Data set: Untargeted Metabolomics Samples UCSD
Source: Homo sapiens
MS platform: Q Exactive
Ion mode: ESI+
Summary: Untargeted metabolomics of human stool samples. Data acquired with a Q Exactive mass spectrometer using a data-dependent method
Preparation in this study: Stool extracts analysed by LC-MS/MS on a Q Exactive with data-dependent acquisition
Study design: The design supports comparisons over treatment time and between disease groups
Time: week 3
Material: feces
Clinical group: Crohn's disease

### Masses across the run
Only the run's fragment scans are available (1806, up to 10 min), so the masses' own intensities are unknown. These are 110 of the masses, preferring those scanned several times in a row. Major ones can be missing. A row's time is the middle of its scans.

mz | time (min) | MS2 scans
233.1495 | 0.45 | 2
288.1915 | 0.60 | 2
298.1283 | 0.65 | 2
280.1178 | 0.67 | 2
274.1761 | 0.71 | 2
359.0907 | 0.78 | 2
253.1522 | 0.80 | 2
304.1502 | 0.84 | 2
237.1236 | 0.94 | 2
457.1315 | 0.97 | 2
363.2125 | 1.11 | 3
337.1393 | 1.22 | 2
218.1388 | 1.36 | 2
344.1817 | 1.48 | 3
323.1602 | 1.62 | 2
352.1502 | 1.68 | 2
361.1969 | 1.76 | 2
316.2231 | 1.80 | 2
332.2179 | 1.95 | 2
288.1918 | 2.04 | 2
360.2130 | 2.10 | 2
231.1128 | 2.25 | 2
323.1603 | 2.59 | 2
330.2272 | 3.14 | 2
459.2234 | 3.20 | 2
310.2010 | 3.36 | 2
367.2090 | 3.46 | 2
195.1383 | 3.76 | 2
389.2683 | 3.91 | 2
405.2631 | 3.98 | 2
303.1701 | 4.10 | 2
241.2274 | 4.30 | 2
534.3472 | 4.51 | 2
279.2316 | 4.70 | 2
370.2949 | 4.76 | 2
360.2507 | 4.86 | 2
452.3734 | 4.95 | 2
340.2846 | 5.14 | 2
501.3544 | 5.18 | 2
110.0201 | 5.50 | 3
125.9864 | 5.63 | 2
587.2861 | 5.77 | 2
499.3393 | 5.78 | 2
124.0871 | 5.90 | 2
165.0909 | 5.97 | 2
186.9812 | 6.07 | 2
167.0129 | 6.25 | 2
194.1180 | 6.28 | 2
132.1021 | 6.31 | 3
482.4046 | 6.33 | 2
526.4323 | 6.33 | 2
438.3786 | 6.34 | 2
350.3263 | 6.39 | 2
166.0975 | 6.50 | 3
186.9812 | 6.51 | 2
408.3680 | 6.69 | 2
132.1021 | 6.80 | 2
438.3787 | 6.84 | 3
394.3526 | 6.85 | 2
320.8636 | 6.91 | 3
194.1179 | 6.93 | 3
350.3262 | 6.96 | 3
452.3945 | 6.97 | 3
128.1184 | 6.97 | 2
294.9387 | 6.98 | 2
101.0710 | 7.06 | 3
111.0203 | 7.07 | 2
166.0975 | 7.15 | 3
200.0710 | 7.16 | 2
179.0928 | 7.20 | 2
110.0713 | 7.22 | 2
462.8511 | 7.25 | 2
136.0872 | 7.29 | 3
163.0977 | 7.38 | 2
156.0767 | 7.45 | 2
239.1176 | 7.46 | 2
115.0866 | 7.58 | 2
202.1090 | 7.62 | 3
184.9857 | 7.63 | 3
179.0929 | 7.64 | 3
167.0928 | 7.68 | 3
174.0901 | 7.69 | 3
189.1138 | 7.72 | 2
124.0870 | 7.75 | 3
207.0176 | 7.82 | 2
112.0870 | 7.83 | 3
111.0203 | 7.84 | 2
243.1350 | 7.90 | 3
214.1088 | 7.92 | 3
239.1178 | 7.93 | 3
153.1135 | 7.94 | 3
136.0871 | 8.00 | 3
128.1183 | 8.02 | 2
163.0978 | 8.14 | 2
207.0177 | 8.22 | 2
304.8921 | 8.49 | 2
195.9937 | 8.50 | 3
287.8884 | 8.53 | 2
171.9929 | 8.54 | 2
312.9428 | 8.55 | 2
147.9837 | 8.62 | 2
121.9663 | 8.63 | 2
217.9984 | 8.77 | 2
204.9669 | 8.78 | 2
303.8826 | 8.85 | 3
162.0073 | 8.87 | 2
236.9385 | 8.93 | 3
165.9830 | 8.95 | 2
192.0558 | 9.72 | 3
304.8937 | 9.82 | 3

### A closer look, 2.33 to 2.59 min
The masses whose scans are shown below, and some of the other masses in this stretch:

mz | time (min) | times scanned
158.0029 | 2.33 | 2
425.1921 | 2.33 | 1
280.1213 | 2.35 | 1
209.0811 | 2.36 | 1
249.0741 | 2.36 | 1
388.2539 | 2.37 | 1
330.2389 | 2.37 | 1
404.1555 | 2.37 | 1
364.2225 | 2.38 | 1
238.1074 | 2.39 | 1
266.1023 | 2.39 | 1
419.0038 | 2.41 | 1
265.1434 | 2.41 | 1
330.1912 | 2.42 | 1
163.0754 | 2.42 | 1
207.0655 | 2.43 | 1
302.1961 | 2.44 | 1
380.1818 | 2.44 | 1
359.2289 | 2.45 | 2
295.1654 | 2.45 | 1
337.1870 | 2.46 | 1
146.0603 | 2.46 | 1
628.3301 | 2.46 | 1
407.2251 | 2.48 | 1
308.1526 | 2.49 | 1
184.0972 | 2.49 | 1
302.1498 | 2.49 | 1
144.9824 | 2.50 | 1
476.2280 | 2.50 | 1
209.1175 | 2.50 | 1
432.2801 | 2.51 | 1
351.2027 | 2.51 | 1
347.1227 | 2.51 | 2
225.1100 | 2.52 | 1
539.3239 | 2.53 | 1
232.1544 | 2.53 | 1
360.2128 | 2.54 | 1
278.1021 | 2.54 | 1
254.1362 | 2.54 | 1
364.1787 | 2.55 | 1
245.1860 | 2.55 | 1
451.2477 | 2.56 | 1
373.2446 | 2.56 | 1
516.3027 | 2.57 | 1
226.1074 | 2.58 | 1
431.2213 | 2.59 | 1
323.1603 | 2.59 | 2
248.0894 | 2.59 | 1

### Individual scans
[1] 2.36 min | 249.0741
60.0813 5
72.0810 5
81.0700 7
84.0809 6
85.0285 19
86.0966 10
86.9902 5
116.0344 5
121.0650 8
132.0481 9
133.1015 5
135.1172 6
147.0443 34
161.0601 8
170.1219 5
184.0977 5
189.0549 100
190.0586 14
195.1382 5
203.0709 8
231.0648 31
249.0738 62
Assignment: Mass differences fit H2O to 231.0648. Low-mass fragments fit 121.0650 C8H9O+, 86.0966 C5H12N+, 85.0285 C4H5O2+, 84.0809 C5H10N+, 81.0700 C6H9+. Often a marker: 85.0285 (the acylcarnitine marker); isomers are possible.

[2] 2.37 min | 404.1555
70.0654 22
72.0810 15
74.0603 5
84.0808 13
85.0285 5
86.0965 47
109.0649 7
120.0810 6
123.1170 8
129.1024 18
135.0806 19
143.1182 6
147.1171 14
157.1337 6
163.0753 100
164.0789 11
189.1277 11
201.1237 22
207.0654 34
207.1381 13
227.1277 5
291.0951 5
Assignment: Low-mass fragments fit 157.1337 C8H17N2O+, 147.1171 C11H15+, 143.1182 C7H15N2O+, 135.0806 C9H11O+, 129.1024 C6H13N2O+, 123.1170 C9H15+, 120.0810 C8H10N+, 109.0649 C7H9O+, 86.0965 C5H12N+, 85.0285 C4H5O2+, 84.0808 C5H10N+, 74.0603 C3H8NO+, 72.0810 C4H10N+, 70.0654 C4H8N+. Often a marker: 86.0965 (leucine or isoleucine immonium), 70.0654 (proline immonium); isomers are possible.

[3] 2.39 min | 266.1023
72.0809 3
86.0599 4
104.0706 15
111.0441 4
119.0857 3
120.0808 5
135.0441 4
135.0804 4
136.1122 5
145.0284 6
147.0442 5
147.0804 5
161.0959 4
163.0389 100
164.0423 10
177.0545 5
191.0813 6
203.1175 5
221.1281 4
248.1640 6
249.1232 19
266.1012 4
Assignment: Best ion formula, uncertain: C13H16NO5+. Confidence 0.55.
Structure candidates for C13H15NO5 [M+H]+, most likely first: O=C(O)CCCNC(=O)C=Cc1ccc(O)c(O)c1, p=39% | other, p=61%
Fragment ions: m/z 266.1012 C13H16NO5+ (precursor) | m/z 177.0545 C10H9O3+ (loss of C3H7NO2) | m/z 163.0389 C9H7O3+ | m/z 161.0959 C11H13O+ | m/z 147.0804 C10H11O+ | m/z 147.0442 C9H7O2+ | m/z 145.0284 C9H5O2+ | m/z 136.1122 C9H14N+ | m/z 135.0441 C8H7O2+ | m/z 120.0808 C8H10N+ | m/z 104.0706 C4H10NO2+ | m/z 86.0599 C4H8NO+

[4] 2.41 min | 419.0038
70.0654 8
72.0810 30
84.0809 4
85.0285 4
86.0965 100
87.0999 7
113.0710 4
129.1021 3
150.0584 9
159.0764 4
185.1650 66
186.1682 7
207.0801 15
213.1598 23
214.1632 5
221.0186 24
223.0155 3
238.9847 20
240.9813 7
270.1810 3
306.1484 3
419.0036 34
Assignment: Low-mass fragments fit 86.0965 C5H12N+, 72.0810 C4H10N+, 70.0654 C4H8N+. Often a marker: 86.0965 (leucine or isoleucine immonium); isomers are possible.

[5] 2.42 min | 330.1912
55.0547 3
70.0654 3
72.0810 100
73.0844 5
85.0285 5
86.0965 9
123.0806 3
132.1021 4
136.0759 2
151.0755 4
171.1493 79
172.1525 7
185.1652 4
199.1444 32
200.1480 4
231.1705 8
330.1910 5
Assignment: Ion formula C16H28NO6+; adduct and structure open. This scan alone may not settle the call. Much of the strong signal is not assigned to this ion.

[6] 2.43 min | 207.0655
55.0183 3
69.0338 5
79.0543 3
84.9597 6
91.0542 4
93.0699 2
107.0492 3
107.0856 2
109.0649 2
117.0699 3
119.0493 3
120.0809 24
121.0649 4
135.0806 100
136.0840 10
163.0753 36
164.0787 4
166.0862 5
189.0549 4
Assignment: Mass differences fit CO2 to 163.0753. Ranked ion formulas (unconfirmed): C11H11O4+, score 0.79. If C11H11O4+: fragment formulas: 189.0549 C11H9O3+, 163.0753 C10H11O2+, 135.0806 C9H11O+, 121.0649 C8H9O+, 91.0542 C7H7+, 69.0338 C4H5O+.

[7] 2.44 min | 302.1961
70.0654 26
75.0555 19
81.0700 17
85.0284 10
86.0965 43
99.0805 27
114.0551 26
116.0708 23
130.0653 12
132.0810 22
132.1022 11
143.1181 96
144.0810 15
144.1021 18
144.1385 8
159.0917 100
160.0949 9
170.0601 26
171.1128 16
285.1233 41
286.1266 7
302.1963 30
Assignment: Ion formula C15H28NO5+; adduct and structure open. This scan alone may not settle the call. Much of the strong signal is not assigned to this ion.

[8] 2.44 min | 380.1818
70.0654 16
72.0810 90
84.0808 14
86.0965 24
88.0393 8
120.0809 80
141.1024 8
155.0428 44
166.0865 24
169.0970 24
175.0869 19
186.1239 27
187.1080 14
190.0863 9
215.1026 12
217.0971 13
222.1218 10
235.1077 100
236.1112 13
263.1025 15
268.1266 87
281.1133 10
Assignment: Tentatively Asp-Val-Phe, CC(C)C(NC(=O)C(N)CC(=O)O)C(=O)NC(Cc1ccccc1)C(=O)O or a related isomer (C18H25N3O6, [M+H]+). Confidence 0.52. Likely class: Polypeptides.
Fragment ions: m/z 281.1133 C13H17N2O5+ (loss of C5H9NO) | m/z 263.1025 C13H15N2O4+ | m/z 235.1077 C12H15N2O3+ | m/z 217.0971 C12H13N2O2+ | m/z 215.1026 C9H15N2O4+ | m/z 190.0863 C11H12NO2+ | m/z 187.1080 C8H15N2O3+ | m/z 186.1239 C8H16N3O2+ | m/z 175.0869 C10H11N2O+ | m/z 169.0970 C8H13N2O2+ | m/z 166.0865 C9H12NO2+ | m/z 141.1024 C7H13N2O+ | m/z 120.0809 C8H10N+ | m/z 88.0393 C3H6NO2+ | m/z 86.0965 C5H12N+ | m/z 84.0808 C5H10N+ | m/z 72.0810 C4H10N+ | m/z 70.0654 C4H8N+

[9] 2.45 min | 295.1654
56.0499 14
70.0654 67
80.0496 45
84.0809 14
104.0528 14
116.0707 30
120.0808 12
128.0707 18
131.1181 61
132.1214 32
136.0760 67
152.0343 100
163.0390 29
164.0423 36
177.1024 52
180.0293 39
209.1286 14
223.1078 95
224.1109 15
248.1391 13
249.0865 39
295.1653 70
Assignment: C15H23N2O4+; most likely C15H22N2O4 as [M+H]+. No structure assigned. Confidence 0.81. Likely class: Carboxylic acids and derivatives. This scan alone may not settle the call.
Fragment ions: m/z 295.1653 C15H23N2O4+ (precursor) | m/z 223.1078 C11H15N2O3+ (loss of C4H8O) | m/z 209.1286 C11H17N2O2+ (loss of C4H6O2) | m/z 180.0293 C8H6NO4+ | m/z 177.1024 C10H13N2O+ | m/z 163.0390 C9H7O3+ | m/z 152.0343 C7H6NO3+ | m/z 136.0760 C8H10NO+ | m/z 131.1181 C6H15N2O+ | m/z 128.0707 C6H10NO2+ | m/z 120.0808 C8H10N+ | m/z 116.0707 C5H10NO2+ | m/z 84.0809 C5H10N+ | m/z 80.0496 C5H6N+ | m/z 70.0654 C4H8N+ | m/z 56.0499 C3H6N+

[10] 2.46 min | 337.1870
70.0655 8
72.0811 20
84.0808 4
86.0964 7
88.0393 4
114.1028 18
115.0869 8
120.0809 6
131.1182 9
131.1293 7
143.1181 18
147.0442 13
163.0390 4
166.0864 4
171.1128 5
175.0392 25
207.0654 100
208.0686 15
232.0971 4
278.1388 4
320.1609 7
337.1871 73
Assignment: Likely Sinapoylagmatine, COc1cc(C=CC(=O)NCCCCN=C(N)N)cc(OC)c1O or a close isomer (C16H24N4O4, [M+H]+). Confidence 0.88. Likely class: Cinnamic acids and derivatives.
Structure candidates for C16H24N4O4 [M+H]+, most likely first: Sinapoylagmatine, COc1cc(C=CC(=O)NCCCCN=C(N)N)cc(OC)c1O, p=33% | other, p=67%
Fragment ions: m/z 337.1871 C16H25N4O4+ (precursor) | m/z 320.1609 C16H22N3O4+ (loss of NH3) | m/z 278.1388 C15H20NO4+ (loss of CH5N3) | m/z 232.0971 C13H14NO3+ | m/z 207.0654 C11H11O4+ | m/z 175.0392 C10H7O3+ | m/z 171.1128 C8H15N2O2+ | m/z 166.0864 C9H12NO2+ | m/z 163.0390 C9H7O3+ | m/z 147.0442 C9H7O2+ | m/z 143.1181 C7H15N2O+ | m/z 131.1293 C5H15N4+ | m/z 131.1182 C6H15N2O+ | m/z 120.0809 C8H10N+ | m/z 115.0869 C5H11N2O+ | m/z 114.1028 C5H12N3+ | m/z 86.0964 C5H12N+ | m/z 72.0811 C4H10N+ | m/z 70.0655 C4H8N+

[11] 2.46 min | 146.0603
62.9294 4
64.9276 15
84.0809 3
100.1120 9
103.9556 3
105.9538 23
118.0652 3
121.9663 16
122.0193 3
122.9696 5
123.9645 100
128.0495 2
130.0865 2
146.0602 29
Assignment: Best ion formula, uncertain: C9H8NO+. Much of the strong signal is not assigned to this ion.

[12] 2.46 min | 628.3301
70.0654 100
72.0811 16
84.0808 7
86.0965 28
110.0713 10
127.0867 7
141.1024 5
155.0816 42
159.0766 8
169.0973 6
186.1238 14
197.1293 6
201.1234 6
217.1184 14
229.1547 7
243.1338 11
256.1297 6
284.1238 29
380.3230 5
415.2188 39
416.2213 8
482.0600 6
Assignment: C27H46N7O10+; most likely C27H45N7O10 as [M+H]+. No structure assigned. Confidence 0.88.
Fragment ions: m/z 415.2188 C18H31N4O7+ | m/z 284.1238 C12H18N3O5+ | m/z 243.1338 C11H19N2O4+ | m/z 229.1547 C11H21N2O3+ | m/z 217.1184 C9H17N2O4+ | m/z 201.1234 C9H17N2O3+ | m/z 197.1293 C10H17N2O2+ | m/z 186.1238 C8H16N3O2+ | m/z 169.0973 C8H13N2O2+ | m/z 159.0766 C6H11N2O3+ | m/z 155.0816 C7H11N2O2+ | m/z 141.1024 C7H13N2O+ | m/z 127.0867 C6H11N2O+ | m/z 110.0713 C5H8N3+ | m/z 86.0965 C5H12N+ | m/z 84.0808 C5H10N+ | m/z 72.0811 C4H10N+ | m/z 70.0654 C4H8N+

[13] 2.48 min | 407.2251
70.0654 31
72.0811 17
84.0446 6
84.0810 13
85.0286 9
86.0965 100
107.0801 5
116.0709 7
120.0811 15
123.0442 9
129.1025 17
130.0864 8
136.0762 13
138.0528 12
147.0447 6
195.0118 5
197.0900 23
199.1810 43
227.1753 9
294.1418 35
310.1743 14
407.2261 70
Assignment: C18H32N4NaO5+; most likely C18H32N4O5 as [M+Na]+. No structure assigned. Confidence 0.82. Likely class: Polypeptides. This ion alone may not settle the call.
Fragment ions: m/z 407.2261 C18H32N4NaO5+ (precursor) | m/z 310.1743 C13H25N3NaO4+ (loss of C5H7NO) | m/z 294.1418 C12H21N3NaO4+ | m/z 227.1753 C12H23N2O2+ | m/z 199.1810 C11H23N2O+ | m/z 197.0900 C7H14N2NaO3+ | m/z 195.0118 C4H4N4NaO4+ | m/z 147.0447 C9H7O2+ | m/z 138.0528 C5H9NNaO2+ | m/z 136.0762 C8H10NO+ | m/z 130.0864 C6H12NO2+ | m/z 129.1025 C6H13N2O+ | m/z 123.0442 C7H7O2+ | m/z 120.0811 C8H10N+ | m/z 116.0709 C5H10NO2+ | m/z 86.0965 C5H12N+ | m/z 85.0286 C4H5O2+ | m/z 84.0810 C5H10N+ | m/z 84.0446 C4H6NO+ | m/z 72.0811 C4H10N+ | m/z 70.0654 C4H8N+

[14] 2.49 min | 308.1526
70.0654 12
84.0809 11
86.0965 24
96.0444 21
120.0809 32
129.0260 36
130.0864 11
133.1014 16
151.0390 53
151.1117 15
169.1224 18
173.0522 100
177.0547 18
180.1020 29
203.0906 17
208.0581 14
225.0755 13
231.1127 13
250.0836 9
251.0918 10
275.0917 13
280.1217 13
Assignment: C13H26NO5S+; most likely C13H25NO5S as [M+H]+. No structure assigned. Confidence 0.91. Likely class: Carboxylic acids and derivatives. This scan alone may not settle the call.
Fragment ions: m/z 280.1217 C11H22NO5S+ (loss of C2H4) | m/z 203.0906 C9H15O5+ | m/z 180.1020 C10H14NO2+ | m/z 169.1224 C10H17O2+ | m/z 151.1117 C10H15O+ | m/z 151.0390 C8H7O3+ | m/z 133.1014 C10H13+ | m/z 130.0864 C6H12NO2+ | m/z 120.0809 C8H10N+ | m/z 96.0444 C5H6NO+ | m/z 86.0965 C5H12N+ | m/z 84.0809 C5H10N+ | m/z 70.0654 C4H8N+

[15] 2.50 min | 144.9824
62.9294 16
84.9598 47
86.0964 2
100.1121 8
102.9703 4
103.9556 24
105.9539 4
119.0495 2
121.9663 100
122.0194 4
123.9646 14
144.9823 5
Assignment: Likely inorganic or metal-containing ion. Confidence 0.80.

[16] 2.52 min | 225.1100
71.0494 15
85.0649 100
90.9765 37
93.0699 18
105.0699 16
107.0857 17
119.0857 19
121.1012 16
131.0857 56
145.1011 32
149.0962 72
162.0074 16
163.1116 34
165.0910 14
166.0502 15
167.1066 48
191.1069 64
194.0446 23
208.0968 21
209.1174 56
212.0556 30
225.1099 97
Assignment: C10H18NaO4+; most likely C10H18O4 as [M+Na]+. No structure assigned. This ion alone may not settle the call. Confidence 0.87.
Fragment ions: m/z 225.1099 C10H18NaO4+ (precursor) | m/z 167.1066 C10H15O2+ | m/z 165.0910 C10H13O2+ | m/z 149.0962 C10H13O+ | m/z 131.0857 C10H11+ | m/z 121.1012 C9H13+ | m/z 119.0857 C9H11+ | m/z 107.0857 C8H11+ | m/z 105.0699 C8H9+ | m/z 93.0699 C7H9+ | m/z 85.0649 C5H9O+ | m/z 71.0494 C4H7O+

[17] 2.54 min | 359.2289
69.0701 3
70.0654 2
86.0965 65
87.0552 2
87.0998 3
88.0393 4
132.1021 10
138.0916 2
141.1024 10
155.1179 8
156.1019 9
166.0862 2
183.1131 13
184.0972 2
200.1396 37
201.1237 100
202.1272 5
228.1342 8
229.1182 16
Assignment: Tentatively Asn-Leu-Ile, CCC(C)C(NC(=O)C(CC(C)C)NC(=O)C(N)CC(N)=O)C(=O)O or a related isomer (C16H30N4O5, [M+H]+). Confidence 0.52. Likely class: Polypeptides.
Fragment ions: m/z 229.1182 C10H17N2O4+ | m/z 228.1342 C10H18N3O3+ | m/z 201.1237 C9H17N2O3+ | m/z 200.1396 C9H18N3O2+ | m/z 183.1131 C9H15N2O2+ | m/z 156.1019 C8H14NO2+ | m/z 155.1179 C8H15N2O+ | m/z 141.1024 C7H13N2O+ | m/z 132.1021 C6H14NO2+ | m/z 88.0393 C3H6NO2+ | m/z 86.0965 C5H12N+

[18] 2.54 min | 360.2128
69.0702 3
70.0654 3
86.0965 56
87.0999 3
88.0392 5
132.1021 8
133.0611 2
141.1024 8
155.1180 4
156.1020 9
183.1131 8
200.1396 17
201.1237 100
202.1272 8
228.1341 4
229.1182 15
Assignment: C16H30N3O6+; most likely C16H29N3O6 as [M+H]+. No structure assigned. Confidence 0.98. Likely class: Polypeptides.
Structure candidates for C16H29N3O6 [M+H]+, most likely first: Asp-Ile-Ile, CCC(C)C(NC(=O)C(NC(=O)C(N)CC(=O)O)C(C)CC)C(=O)O, p=11% | Asp-Leu-Ile, CCC(C)C(NC(=O)C(CC(C)C)NC(=O)C(N)CC(=O)O)C(=O)O, p=8% | Asp-Leu-Leu, CC(C)CC(NC(=O)C(CC(C)C)NC(=O)C(N)CC(=O)O)C(=O)O, p=7% | Asp-Ile-Leu, CCC(C)C(NC(=O)C(N)CC(=O)O)C(=O)NC(CC(C)C)C(=O)O, p=7% | other, p=67%
Fragment ions: m/z 229.1182 C10H17N2O4+ | m/z 228.1341 C10H18N3O3+ | m/z 201.1237 C9H17N2O3+ | m/z 200.1396 C9H18N3O2+ | m/z 183.1131 C9H15N2O2+ | m/z 156.1020 C8H14NO2+ | m/z 141.1024 C7H13N2O+ | m/z 132.1021 C6H14NO2+ | m/z 88.0392 C3H6NO2+ | m/z 86.0965 C5H12N+

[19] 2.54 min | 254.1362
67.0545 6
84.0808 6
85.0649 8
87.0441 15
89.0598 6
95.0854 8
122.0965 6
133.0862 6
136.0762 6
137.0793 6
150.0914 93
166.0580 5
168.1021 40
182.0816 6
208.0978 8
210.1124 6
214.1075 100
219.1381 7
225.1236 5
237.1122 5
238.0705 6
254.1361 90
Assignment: C11H21NNaO4+; most likely C11H21NO4 as [M+Na]+. No structure assigned. This ion alone may not settle the call. Confidence 0.84.
Fragment ions: m/z 254.1361 C11H21NNaO4+ (precursor) | m/z 168.1021 C9H14NO2+ | m/z 150.0914 C9H12NO+ | m/z 136.0762 C8H10NO+ | m/z 133.0862 C6H13O3+ | m/z 122.0965 C8H12N+ | m/z 95.0854 C7H11+ | m/z 89.0598 C4H9O2+ | m/z 87.0441 C4H7O2+ | m/z 85.0649 C5H9O+ | m/z 84.0808 C5H10N+ | m/z 67.0545 C5H7+

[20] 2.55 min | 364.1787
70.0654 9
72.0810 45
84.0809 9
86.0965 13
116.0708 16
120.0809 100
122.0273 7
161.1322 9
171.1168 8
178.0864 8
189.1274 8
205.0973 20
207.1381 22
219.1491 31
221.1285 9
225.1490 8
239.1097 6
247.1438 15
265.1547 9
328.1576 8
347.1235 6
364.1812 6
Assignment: Low-mass fragments fit 171.1168 C13H15+, 161.1322 C12H17+, 120.0809 C8H10N+, 116.0708 C5H10NO2+, 86.0965 C5H12N+, 84.0809 C5H10N+, 72.0810 C4H10N+, 70.0654 C4H8N+. Often a marker: 120.0809 (phenylalanine immonium); isomers are possible. Ranked ion formulas (unconfirmed): C19H27ClN3O2+, score 0.17.

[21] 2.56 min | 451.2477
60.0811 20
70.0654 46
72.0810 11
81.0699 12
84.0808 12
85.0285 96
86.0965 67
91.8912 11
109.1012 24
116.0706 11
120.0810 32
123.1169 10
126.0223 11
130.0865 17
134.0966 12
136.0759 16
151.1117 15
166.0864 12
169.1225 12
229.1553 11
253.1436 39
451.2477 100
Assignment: Low-mass fragments fit 169.1225 C10H17O2+, 166.0864 C9H12NO2+, 151.1117 C10H15O+, 136.0759 C8H10NO+, 134.0966 C9H12N+, 130.0865 C6H12NO2+, 123.1169 C9H15+, 120.0810 C8H10N+, 116.0706 C5H10NO2+, 109.1012 C8H13+, 86.0965 C5H12N+, 85.0285 C4H5O2+, 84.0808 C5H10N+, 81.0699 C6H9+, 72.0810 C4H10N+, 70.0654 C4H8N+, 60.0811 C3H10N+. Often a marker: 136.0759 (tyrosine immonium), 120.0810 (phenylalanine immonium), 86.0965 (leucine or isoleucine immonium); isomers are possible.

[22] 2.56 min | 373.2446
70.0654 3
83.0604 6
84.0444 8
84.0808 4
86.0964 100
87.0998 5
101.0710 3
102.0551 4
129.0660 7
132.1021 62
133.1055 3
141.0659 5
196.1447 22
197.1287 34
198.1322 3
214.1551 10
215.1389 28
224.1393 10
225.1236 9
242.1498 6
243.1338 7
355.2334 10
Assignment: Tentatively Gln-Leu-Ile, CCC(C)C(NC(=O)C(CC(C)C)NC(=O)C(N)CCC(N)=O)C(=O)O or a related isomer (C17H32N4O5, [M+H]+). Confidence 0.51. Likely class: Carboxylic acids and derivatives.
Fragment ions: m/z 355.2334 C17H31N4O4+ (loss of H2O) | m/z 243.1338 C11H19N2O4+ | m/z 242.1498 C11H20N3O3+ | m/z 225.1236 C11H17N2O3+ | m/z 224.1393 C11H18N3O2+ | m/z 215.1389 C10H19N2O3+ | m/z 214.1551 C10H20N3O2+ | m/z 197.1287 C10H17N2O2+ | m/z 196.1447 C10H18N3O+ | m/z 141.0659 C6H9N2O2+ | m/z 132.1021 C6H14NO2+ | m/z 129.0660 C5H9N2O2+ | m/z 102.0551 C4H8NO2+ | m/z 86.0964 C5H12N+ | m/z 84.0444 C4H6NO+ | m/z 83.0604 C4H7N2+

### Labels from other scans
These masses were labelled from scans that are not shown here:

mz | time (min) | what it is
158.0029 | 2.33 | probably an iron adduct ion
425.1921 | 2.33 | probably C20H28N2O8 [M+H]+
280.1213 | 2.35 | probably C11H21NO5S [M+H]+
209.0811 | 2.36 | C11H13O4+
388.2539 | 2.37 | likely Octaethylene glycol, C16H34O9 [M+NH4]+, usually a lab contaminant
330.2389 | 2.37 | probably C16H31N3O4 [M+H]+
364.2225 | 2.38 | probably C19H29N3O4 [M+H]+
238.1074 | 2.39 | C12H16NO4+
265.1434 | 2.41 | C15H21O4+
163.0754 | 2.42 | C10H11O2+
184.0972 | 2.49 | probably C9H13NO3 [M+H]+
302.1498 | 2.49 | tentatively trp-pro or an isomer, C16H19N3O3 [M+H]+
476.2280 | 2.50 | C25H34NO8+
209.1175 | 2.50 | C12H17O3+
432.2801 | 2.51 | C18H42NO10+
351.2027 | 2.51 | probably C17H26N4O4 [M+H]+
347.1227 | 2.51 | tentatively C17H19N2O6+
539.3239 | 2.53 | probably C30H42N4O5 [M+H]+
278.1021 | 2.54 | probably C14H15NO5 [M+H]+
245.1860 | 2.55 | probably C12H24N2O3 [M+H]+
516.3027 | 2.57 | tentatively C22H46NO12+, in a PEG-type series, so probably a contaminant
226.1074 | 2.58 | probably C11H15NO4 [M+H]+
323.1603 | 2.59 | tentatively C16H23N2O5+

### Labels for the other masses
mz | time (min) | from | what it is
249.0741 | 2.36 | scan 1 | not assigned
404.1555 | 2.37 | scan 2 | not assigned
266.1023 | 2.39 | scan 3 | tentatively C13H16NO5+
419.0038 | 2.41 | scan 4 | not assigned
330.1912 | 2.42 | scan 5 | probably C16H28NO6+ (the spectrum may be mixed)
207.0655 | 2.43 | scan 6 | not assigned
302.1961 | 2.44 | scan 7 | probably C15H28NO5+ (the spectrum may be mixed)
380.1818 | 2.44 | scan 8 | tentatively Asp-Val-Phe or an isomer, C18H25N3O6 [M+H]+
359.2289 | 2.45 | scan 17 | tentatively Asn-Leu-Ile or an isomer, C16H30N4O5 [M+H]+
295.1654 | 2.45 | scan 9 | probably C15H22N2O4 [M+H]+
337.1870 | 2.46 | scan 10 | likely Sinapoylagmatine or an isomer, C16H24N4O4 [M+H]+
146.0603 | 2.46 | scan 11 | tentatively C9H8NO+ (the spectrum may be mixed)
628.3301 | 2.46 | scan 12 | probably C27H45N7O10 [M+H]+
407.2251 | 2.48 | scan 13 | probably C18H32N4O5 [M+Na]+
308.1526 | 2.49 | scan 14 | probably C13H25NO5S [M+H]+
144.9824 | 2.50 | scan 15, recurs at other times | probably an inorganic or metal-containing ion (perhaps background, or a peak's tail)
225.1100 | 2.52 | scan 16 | probably C10H18O4 [M+Na]+
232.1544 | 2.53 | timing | probably [M+H]+ of the molecule that gives 254.1362 (C11H21NO4)
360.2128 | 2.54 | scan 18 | probably C16H29N3O6 [M+H]+
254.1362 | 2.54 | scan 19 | probably C11H21NO4 [M+Na]+
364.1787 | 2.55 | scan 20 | not assigned
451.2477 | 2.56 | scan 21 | not assigned
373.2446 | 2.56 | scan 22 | tentatively Gln-Leu-Ile or an isomer, C17H32N4O5 [M+H]+
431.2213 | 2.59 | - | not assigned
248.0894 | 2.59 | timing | probably [M+Na]+ of the molecule that gives 226.1074 (C11H15NO4)

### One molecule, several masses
- At 2.54 min, 2 masses probably come from one molecule, C11H21NO4: 254.1362 [M+Na]+ and 232.1544 [M+H]+.
- At 2.58 min, 2 masses probably come from one molecule, C11H15NO4: 226.1074 [M+H]+ and 248.0894 [M+Na]+.